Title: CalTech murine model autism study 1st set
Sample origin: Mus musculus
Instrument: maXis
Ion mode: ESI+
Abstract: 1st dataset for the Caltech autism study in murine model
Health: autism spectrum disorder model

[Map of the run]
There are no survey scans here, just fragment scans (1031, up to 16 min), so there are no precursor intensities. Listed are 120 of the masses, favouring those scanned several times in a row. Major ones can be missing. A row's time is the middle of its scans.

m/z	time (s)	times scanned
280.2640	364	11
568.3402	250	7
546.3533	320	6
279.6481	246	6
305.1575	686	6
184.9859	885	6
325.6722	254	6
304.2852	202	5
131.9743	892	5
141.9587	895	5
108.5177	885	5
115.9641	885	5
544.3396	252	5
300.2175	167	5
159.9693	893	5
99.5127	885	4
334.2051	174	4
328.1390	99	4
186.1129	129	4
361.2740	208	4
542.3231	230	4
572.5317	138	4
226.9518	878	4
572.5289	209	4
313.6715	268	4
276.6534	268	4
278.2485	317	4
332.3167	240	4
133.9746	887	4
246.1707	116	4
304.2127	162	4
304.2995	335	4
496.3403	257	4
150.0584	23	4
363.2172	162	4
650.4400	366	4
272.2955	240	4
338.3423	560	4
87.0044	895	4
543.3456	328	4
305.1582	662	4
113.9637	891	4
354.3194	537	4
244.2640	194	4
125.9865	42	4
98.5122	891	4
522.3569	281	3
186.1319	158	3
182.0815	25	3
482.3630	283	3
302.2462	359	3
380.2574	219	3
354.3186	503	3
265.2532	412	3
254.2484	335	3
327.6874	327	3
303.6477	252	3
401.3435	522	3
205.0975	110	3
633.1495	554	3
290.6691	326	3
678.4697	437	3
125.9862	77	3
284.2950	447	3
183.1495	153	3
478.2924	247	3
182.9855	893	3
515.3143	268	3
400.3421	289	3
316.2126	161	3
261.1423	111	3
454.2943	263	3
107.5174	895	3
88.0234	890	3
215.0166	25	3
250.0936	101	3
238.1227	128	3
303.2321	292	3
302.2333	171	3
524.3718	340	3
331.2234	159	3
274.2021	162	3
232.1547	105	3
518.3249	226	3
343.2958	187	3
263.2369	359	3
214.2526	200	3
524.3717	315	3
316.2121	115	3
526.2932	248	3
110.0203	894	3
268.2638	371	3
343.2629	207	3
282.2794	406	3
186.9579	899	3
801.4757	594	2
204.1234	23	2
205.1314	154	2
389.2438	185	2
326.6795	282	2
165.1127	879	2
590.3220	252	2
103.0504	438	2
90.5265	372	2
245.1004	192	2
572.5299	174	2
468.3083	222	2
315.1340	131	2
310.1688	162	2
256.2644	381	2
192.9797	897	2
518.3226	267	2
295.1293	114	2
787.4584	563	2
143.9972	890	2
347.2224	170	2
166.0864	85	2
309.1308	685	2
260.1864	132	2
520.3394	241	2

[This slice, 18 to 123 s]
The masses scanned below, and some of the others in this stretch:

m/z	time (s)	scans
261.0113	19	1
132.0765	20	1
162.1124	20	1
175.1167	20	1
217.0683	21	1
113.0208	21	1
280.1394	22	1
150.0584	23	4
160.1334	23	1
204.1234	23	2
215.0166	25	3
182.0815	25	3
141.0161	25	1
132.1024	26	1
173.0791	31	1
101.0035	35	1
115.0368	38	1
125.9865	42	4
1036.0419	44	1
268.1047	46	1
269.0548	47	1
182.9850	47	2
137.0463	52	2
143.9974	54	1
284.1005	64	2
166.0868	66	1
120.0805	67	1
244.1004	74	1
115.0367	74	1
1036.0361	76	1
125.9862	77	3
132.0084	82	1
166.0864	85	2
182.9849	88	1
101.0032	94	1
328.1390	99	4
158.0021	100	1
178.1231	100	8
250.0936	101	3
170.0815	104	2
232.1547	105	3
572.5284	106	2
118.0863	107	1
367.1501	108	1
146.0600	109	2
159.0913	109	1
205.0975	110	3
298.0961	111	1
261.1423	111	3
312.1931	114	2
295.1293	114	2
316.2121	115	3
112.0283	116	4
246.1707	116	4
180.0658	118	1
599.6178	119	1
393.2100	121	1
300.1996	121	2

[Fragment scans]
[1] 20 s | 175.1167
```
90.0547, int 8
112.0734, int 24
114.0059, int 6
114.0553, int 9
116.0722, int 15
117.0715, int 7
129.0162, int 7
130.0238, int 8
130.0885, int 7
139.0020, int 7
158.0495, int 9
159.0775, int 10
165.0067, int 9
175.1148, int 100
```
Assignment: By mass alone: 90.0547 C3H8NO2+.

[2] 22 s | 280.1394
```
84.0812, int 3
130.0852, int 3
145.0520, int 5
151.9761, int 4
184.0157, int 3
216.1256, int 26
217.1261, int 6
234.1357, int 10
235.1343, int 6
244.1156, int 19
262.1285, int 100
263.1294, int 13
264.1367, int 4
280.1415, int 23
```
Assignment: Ion formula probably C11H22NO7+. This spectrum alone may not be enough to confirm it. Estimated probability 0.57.
Ranked candidates for C11H21NO7 [M+H]+:
  N-(1-deoxy-fructopyranos-1-yl)-valine betaine, CC(C)C(NCC1(O)OCC(O)C(O)C1O)C(=O)O (6%)
  N-(1-Deoxy-1-fructosyl)valine, CC(C)C(NCC1(O)OC(CO)C(O)C1O)C(=O)O (4%)
  CC(C)C(NCC(=O)C(O)C(O)C(O)CO)C(=O)O (3%)
  not listed (87%)
Peak assignments:
  262.1285 C11H20NO6+ (H2O lost)
  280.1415 C11H22NO7+ precursor

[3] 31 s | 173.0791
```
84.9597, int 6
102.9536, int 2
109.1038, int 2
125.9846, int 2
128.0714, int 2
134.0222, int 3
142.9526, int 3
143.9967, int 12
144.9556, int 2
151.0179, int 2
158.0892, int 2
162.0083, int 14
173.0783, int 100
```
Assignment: Reads as inorganic or metal-containing ion. A better scan would help confirm this. Estimated probability 0.78.

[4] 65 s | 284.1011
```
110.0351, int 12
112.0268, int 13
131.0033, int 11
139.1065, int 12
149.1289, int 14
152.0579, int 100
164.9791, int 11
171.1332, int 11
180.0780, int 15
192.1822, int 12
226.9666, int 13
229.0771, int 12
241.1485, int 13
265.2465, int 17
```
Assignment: Neutral losses: C5H8O4 to 152.0579.

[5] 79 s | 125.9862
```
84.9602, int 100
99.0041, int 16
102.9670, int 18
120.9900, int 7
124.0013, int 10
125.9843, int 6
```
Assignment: Reads as inorganic or metal-containing ion. A better scan would help confirm this. Estimated probability 0.68.

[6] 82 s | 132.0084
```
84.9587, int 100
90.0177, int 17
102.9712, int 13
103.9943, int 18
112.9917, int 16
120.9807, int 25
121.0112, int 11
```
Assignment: [M+Na]+ of C2H7NO2S; best candidate, uncertain: Hypotaurine, NCCS(=O)O. Estimated probability 0.52.

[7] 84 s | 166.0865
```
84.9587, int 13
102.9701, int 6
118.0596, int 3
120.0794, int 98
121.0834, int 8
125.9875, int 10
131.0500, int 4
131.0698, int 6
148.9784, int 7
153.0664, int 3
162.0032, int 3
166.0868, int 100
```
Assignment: Ion formula probably C9H12NO2+. A better scan would help confirm this.

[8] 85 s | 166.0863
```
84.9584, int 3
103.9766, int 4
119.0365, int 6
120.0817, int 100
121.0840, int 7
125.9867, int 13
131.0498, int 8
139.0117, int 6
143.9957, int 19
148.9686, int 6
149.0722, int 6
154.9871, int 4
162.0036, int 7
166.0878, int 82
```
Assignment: [M+H]+ of C9H11NO2, probably Phenylalanine, NC(Cc1ccccc1)C(=O)O. A better scan would help confirm this. Estimated probability 0.78.
Ranked candidates for C9H11NO2 [M+H]+:
  Phenylalanine, NC(Cc1ccccc1)C(=O)O (78%)
  not listed (22%)
Peak assignments:
  120.0817 C8H10N+ phenylalanine immonium
  131.0498 C9H7O+ (H2O + NH3 lost)
  166.0878 C9H12NO2+ precursor

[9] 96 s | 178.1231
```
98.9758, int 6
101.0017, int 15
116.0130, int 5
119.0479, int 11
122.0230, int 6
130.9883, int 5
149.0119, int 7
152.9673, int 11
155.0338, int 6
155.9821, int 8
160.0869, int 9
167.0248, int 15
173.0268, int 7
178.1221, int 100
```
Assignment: Composition C11H16NO+; not identified further. A better scan would help confirm this.

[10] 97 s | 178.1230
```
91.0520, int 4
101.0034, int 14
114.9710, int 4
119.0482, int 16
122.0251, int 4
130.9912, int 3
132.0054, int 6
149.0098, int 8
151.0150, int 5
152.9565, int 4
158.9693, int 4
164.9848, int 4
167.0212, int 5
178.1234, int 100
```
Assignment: Ion formula probably C11H16NO+.

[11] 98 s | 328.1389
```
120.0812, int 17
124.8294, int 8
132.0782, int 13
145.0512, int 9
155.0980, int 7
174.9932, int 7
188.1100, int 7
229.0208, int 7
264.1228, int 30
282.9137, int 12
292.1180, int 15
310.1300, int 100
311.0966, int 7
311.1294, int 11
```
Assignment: C15H22NO7+; most likely C15H21NO7 as [M+H]+. No structure assigned. Estimated probability 0.84.
Peak assignments:
  120.0812 C8H10N+
  264.1228 C14H18NO4+ (CH2O2 + H2O lost)
  292.1180 C15H18NO5+ (2 H2O lost)
  310.1300 C15H20NO6+ (H2O lost)

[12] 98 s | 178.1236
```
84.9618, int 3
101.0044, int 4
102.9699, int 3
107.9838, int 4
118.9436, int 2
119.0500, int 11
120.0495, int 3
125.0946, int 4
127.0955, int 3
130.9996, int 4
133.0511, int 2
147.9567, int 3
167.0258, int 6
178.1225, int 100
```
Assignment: Ion formula probably C11H16NO+. A better scan would help confirm this.

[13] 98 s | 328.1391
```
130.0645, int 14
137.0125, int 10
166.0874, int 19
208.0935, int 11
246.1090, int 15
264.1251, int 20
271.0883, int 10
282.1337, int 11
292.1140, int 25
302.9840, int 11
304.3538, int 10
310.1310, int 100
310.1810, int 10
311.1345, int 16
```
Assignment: C15H22NO7+; most likely C15H21NO7 as [M+H]+. No structure assigned.

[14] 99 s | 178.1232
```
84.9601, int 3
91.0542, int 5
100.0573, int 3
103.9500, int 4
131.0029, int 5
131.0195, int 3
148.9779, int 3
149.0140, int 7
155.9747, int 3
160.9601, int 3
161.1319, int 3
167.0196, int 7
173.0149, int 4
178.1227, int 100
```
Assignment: Composition C11H16NO+; not identified further. A better scan would help confirm this.

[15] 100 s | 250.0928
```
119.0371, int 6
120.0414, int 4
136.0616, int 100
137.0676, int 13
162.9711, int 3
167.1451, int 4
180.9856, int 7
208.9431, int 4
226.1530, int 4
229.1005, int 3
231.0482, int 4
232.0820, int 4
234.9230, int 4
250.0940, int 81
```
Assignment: C10H12N5O3+; most likely C10H11N5O3 as [M+H]+. No structure assigned. A better scan would help confirm this. Estimated probability 0.78.
Ranked candidates for C10H11N5O3 [M+H]+:
  Nc1ncnc2c1ncn2C1OC(CO)C=C1O (9%)
  Nc1ncnc2c1ncn2C1C=C(O)C(CO)O1 (in silico) (5%)
  Nc1ncnc2c1ncn2C1OC(CO)C2OC21 (3%)
  not listed (83%)
Peak assignments:
  136.0616 C5H6N5+ (C5H6O3 lost)
  250.0940 C10H12N5O3+ precursor

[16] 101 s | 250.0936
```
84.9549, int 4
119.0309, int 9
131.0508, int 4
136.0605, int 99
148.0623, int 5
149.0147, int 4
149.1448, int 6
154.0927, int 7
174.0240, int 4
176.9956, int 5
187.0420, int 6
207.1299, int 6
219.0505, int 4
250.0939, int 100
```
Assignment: Composition C10H12N5O3+; not identified further. A better scan would help confirm this.

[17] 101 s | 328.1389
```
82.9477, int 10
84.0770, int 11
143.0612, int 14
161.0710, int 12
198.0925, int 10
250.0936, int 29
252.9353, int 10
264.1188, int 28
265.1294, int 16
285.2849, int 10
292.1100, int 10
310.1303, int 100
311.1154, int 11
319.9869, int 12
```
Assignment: Ion formula probably C15H22NO7+. A better scan would help confirm this. Estimated probability 0.81.
Peak assignments:
  198.0925 C13H12NO+
  250.0936 C9H16NO7+ (C6H6 lost)
  310.1303 C15H20NO6+ (H2O lost)

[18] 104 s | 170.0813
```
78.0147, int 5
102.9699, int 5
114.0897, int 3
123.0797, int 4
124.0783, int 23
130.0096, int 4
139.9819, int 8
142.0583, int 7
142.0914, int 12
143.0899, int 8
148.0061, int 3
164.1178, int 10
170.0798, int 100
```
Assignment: Ion formula probably C8H12NO3+.

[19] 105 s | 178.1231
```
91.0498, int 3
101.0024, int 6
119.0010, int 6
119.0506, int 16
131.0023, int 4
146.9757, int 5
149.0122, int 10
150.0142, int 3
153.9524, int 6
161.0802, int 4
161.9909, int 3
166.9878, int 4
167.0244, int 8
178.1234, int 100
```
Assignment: Composition C11H16NO+; not identified further. A better scan would help confirm this.

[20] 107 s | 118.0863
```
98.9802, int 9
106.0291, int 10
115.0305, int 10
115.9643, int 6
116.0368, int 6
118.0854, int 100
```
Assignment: Composition C5H12NO2+; not identified further.

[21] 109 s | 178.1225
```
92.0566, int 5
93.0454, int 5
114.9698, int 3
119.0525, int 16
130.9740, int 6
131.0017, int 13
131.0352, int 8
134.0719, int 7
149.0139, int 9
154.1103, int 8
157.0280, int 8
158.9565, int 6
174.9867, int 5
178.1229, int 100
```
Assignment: Composition C11H16NO+; not identified further. A better scan would help confirm this.

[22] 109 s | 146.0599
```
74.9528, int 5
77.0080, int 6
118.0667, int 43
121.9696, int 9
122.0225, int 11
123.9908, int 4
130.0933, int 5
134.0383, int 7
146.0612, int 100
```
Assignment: Composition C9H8NO+; not identified further. A better scan would help confirm this.

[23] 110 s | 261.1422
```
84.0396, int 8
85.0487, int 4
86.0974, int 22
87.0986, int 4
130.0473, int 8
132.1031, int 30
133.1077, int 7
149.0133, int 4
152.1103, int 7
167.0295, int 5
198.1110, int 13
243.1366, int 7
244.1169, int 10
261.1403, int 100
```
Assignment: Neutral losses: NH3 to 244.1169. By mass alone: 132.1031 C6H14NO2+, 86.0974 C5H12N+.

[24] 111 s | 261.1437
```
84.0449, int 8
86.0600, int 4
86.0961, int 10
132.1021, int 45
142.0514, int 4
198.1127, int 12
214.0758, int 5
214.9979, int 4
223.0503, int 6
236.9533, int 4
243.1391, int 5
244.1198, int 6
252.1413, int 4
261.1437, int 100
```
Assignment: Tentatively gamma-Glutamylleucine, CC(C)CC(NC(=O)CCC(N)C(=O)O)C(=O)O or a related isomer (C11H20N2O5, [M+H]+). Estimated probability 0.58.
Ranked candidates for C11H20N2O5 [M+H]+:
  gamma-Glutamylleucine, CC(C)CC(NC(=O)CCC(N)C(=O)O)C(=O)O (43%)
  gamma-Glu-Ile, CCC(C)C(NC(=O)CCC(N)C(=O)O)C(=O)O (17%)
  2-[[(4S)-4-amino-4-carboxybutanoyl]amino]hexanoic acid, CCCCC(NC(=O)CCC(N)C(=O)O)C(=O)O (4%)
  Glu-Leu, CC(C)CC(NC(=O)C(N)CCC(=O)O)C(=O)O (3%)
  not listed (33%)
Peak assignments:
  84.0449 C4H6NO+ (C7H15NO4 lost)
  86.0600 C4H8NO+ (C7H13NO4 lost)
  86.0961 C5H12N+ (C6H9NO5 lost)
  132.1021 C6H14NO2+ (C5H7NO3 lost)
  198.1127 C10H16NO3+ (CH5NO2 lost)
  244.1198 C11H18NO5+ (NH3 lost)
  261.1437 C11H21N2O5+ precursor

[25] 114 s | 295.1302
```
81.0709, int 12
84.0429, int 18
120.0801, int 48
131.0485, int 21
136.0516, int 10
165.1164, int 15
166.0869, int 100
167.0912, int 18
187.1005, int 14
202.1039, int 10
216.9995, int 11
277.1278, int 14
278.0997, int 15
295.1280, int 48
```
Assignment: [M+H]+ of C14H18N2O5, probably Glutamylphenylalanine, NC(CCC(=O)NC(Cc1ccccc1)C(=O)O)C(=O)O. Estimated probability 0.78.
Ranked candidates for C14H18N2O5 [M+H]+:
  Glutamylphenylalanine, NC(CCC(=O)NC(Cc1ccccc1)C(=O)O)C(=O)O (78%)
  not listed (22%)
Peak assignments:
  81.0709 C6H9+
  120.0801 C8H10N+ phenylalanine immonium
  131.0485 C9H7O+ (C5H12N2O4 lost)
  136.0516 C8H8O2+•
  166.0869 C9H12NO2+ from *NC(Cc1ccccc1)C(=O)O
  187.1005 C12H13NO+•
  295.1280 C14H19N2O5+ precursor

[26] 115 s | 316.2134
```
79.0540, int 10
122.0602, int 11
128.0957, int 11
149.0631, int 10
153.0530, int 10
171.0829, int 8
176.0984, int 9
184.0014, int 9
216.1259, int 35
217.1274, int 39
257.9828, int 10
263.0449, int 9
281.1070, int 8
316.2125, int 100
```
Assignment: Ion formula probably C16H30NO5+. A better scan would help confirm this.

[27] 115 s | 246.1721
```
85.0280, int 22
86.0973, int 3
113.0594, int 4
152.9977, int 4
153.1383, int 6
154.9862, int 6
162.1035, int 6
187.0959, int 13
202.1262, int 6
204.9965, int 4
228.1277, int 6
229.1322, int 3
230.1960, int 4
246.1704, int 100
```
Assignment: By mass alone: 153.1383 C9H17N2+, 86.0973 C5H12N+.

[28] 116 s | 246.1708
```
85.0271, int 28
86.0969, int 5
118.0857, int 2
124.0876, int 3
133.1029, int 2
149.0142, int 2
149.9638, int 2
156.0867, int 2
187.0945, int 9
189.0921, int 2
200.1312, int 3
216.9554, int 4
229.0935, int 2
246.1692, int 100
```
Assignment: Ion formula probably C12H24NO4+.

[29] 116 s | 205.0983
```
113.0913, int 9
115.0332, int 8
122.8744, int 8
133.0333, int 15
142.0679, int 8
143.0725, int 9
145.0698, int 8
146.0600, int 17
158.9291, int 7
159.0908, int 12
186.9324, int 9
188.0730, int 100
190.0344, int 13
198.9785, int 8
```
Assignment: C11H13N2O2+; most likely C11H12N2O2 as [M+H]+. No structure assigned.

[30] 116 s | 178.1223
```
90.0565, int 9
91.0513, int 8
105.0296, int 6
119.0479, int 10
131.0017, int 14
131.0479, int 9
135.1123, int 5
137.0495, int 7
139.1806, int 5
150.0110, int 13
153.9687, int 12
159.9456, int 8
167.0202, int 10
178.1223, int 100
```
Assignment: Ion formula probably C11H16NO+.

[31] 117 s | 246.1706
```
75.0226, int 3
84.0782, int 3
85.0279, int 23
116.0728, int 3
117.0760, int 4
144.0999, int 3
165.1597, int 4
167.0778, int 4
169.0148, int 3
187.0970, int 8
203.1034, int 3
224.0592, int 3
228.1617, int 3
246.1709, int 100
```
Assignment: Composition C12H24NO4+; not identified further.

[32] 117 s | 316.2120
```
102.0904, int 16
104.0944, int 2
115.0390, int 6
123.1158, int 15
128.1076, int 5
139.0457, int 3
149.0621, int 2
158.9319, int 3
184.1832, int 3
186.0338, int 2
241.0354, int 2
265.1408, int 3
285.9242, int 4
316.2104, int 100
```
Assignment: Ion formula probably C16H30NO5+. A better scan would help confirm this. Estimated probability 0.72.
Ranked candidates for C16H29NO5 [M+H]+:
  COC(=O)CCC(=O)OCCN1C(C)(C)CC(O)CC1(C)C (32%)
  C=C(CC(=O)OC)OOCCN1C(C)(C)CC(O)CC1(C)C (5%)
  not listed (63%)
Peak assignments:
  102.0904 C5H12NO+
  115.0390 C5H7O3+
  123.1158 C9H15+ (C7H15NO5 lost)
  128.1076 C7H14NO+ (C9H16O4 lost)
  316.2104 C16H30NO5+ precursor

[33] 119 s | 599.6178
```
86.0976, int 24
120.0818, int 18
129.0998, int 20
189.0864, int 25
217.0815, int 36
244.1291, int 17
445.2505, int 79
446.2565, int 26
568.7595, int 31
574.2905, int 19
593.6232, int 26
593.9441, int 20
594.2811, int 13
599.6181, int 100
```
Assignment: By mass alone: 120.0818 C8H10N+, 86.0976 C5H12N+.

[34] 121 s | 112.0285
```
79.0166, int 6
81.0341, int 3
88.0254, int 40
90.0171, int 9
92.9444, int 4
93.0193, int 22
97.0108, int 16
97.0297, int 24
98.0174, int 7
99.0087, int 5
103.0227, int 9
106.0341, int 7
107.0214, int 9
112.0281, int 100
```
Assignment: No confident match or formula.

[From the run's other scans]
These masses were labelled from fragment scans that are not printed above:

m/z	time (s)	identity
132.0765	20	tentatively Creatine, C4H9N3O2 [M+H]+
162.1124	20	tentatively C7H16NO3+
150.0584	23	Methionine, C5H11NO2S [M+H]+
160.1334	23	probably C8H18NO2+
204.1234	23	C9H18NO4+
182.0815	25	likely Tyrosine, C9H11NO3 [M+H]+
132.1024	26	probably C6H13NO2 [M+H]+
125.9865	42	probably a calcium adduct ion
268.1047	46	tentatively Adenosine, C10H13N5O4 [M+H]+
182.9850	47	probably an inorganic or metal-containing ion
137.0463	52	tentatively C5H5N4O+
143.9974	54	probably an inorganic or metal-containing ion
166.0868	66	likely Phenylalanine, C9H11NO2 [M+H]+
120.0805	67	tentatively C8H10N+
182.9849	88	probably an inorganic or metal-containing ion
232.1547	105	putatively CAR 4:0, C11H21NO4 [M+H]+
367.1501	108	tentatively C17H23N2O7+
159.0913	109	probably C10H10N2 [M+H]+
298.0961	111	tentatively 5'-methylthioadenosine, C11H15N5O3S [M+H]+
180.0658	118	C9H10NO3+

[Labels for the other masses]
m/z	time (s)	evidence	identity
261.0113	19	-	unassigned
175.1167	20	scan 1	unassigned
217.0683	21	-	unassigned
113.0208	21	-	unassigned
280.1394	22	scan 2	tentatively C11H22NO7+
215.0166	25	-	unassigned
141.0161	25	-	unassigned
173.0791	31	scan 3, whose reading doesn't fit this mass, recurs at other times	unassigned (perhaps background, or a peak's tail)
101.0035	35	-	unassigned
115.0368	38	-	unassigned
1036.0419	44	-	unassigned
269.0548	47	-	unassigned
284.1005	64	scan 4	unassigned
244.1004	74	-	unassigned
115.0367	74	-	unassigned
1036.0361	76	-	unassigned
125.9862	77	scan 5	probably an inorganic or metal-containing ion
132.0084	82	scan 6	tentatively Hypotaurine, C2H7NO2S [M+Na]+
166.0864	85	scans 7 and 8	likely Phenylalanine, C9H11NO2 [M+H]+
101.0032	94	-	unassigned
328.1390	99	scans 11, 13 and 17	probably C15H21NO7 [M+H]+
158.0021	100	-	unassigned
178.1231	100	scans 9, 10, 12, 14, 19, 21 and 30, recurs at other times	probably C11H16NO+ (perhaps background, or a peak's tail)
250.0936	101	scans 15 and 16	probably C10H11N5O3 [M+H]+
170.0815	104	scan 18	tentatively C8H12NO3+
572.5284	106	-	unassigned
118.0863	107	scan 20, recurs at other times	probably C5H12NO2+ (perhaps background, or a peak's tail)
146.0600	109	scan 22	probably C9H8NO+
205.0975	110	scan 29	probably C11H12N2O2 [M+H]+
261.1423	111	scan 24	tentatively gamma-Glutamylleucine or an isomer, C11H20N2O5 [M+H]+
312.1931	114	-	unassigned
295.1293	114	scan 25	likely Glutamylphenylalanine, C14H18N2O5 [M+H]+
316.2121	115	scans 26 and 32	tentatively C16H30NO5+
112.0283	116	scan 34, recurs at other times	unassigned (perhaps background, or a peak's tail)
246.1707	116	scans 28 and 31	tentatively C12H24NO4+
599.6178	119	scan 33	unassigned
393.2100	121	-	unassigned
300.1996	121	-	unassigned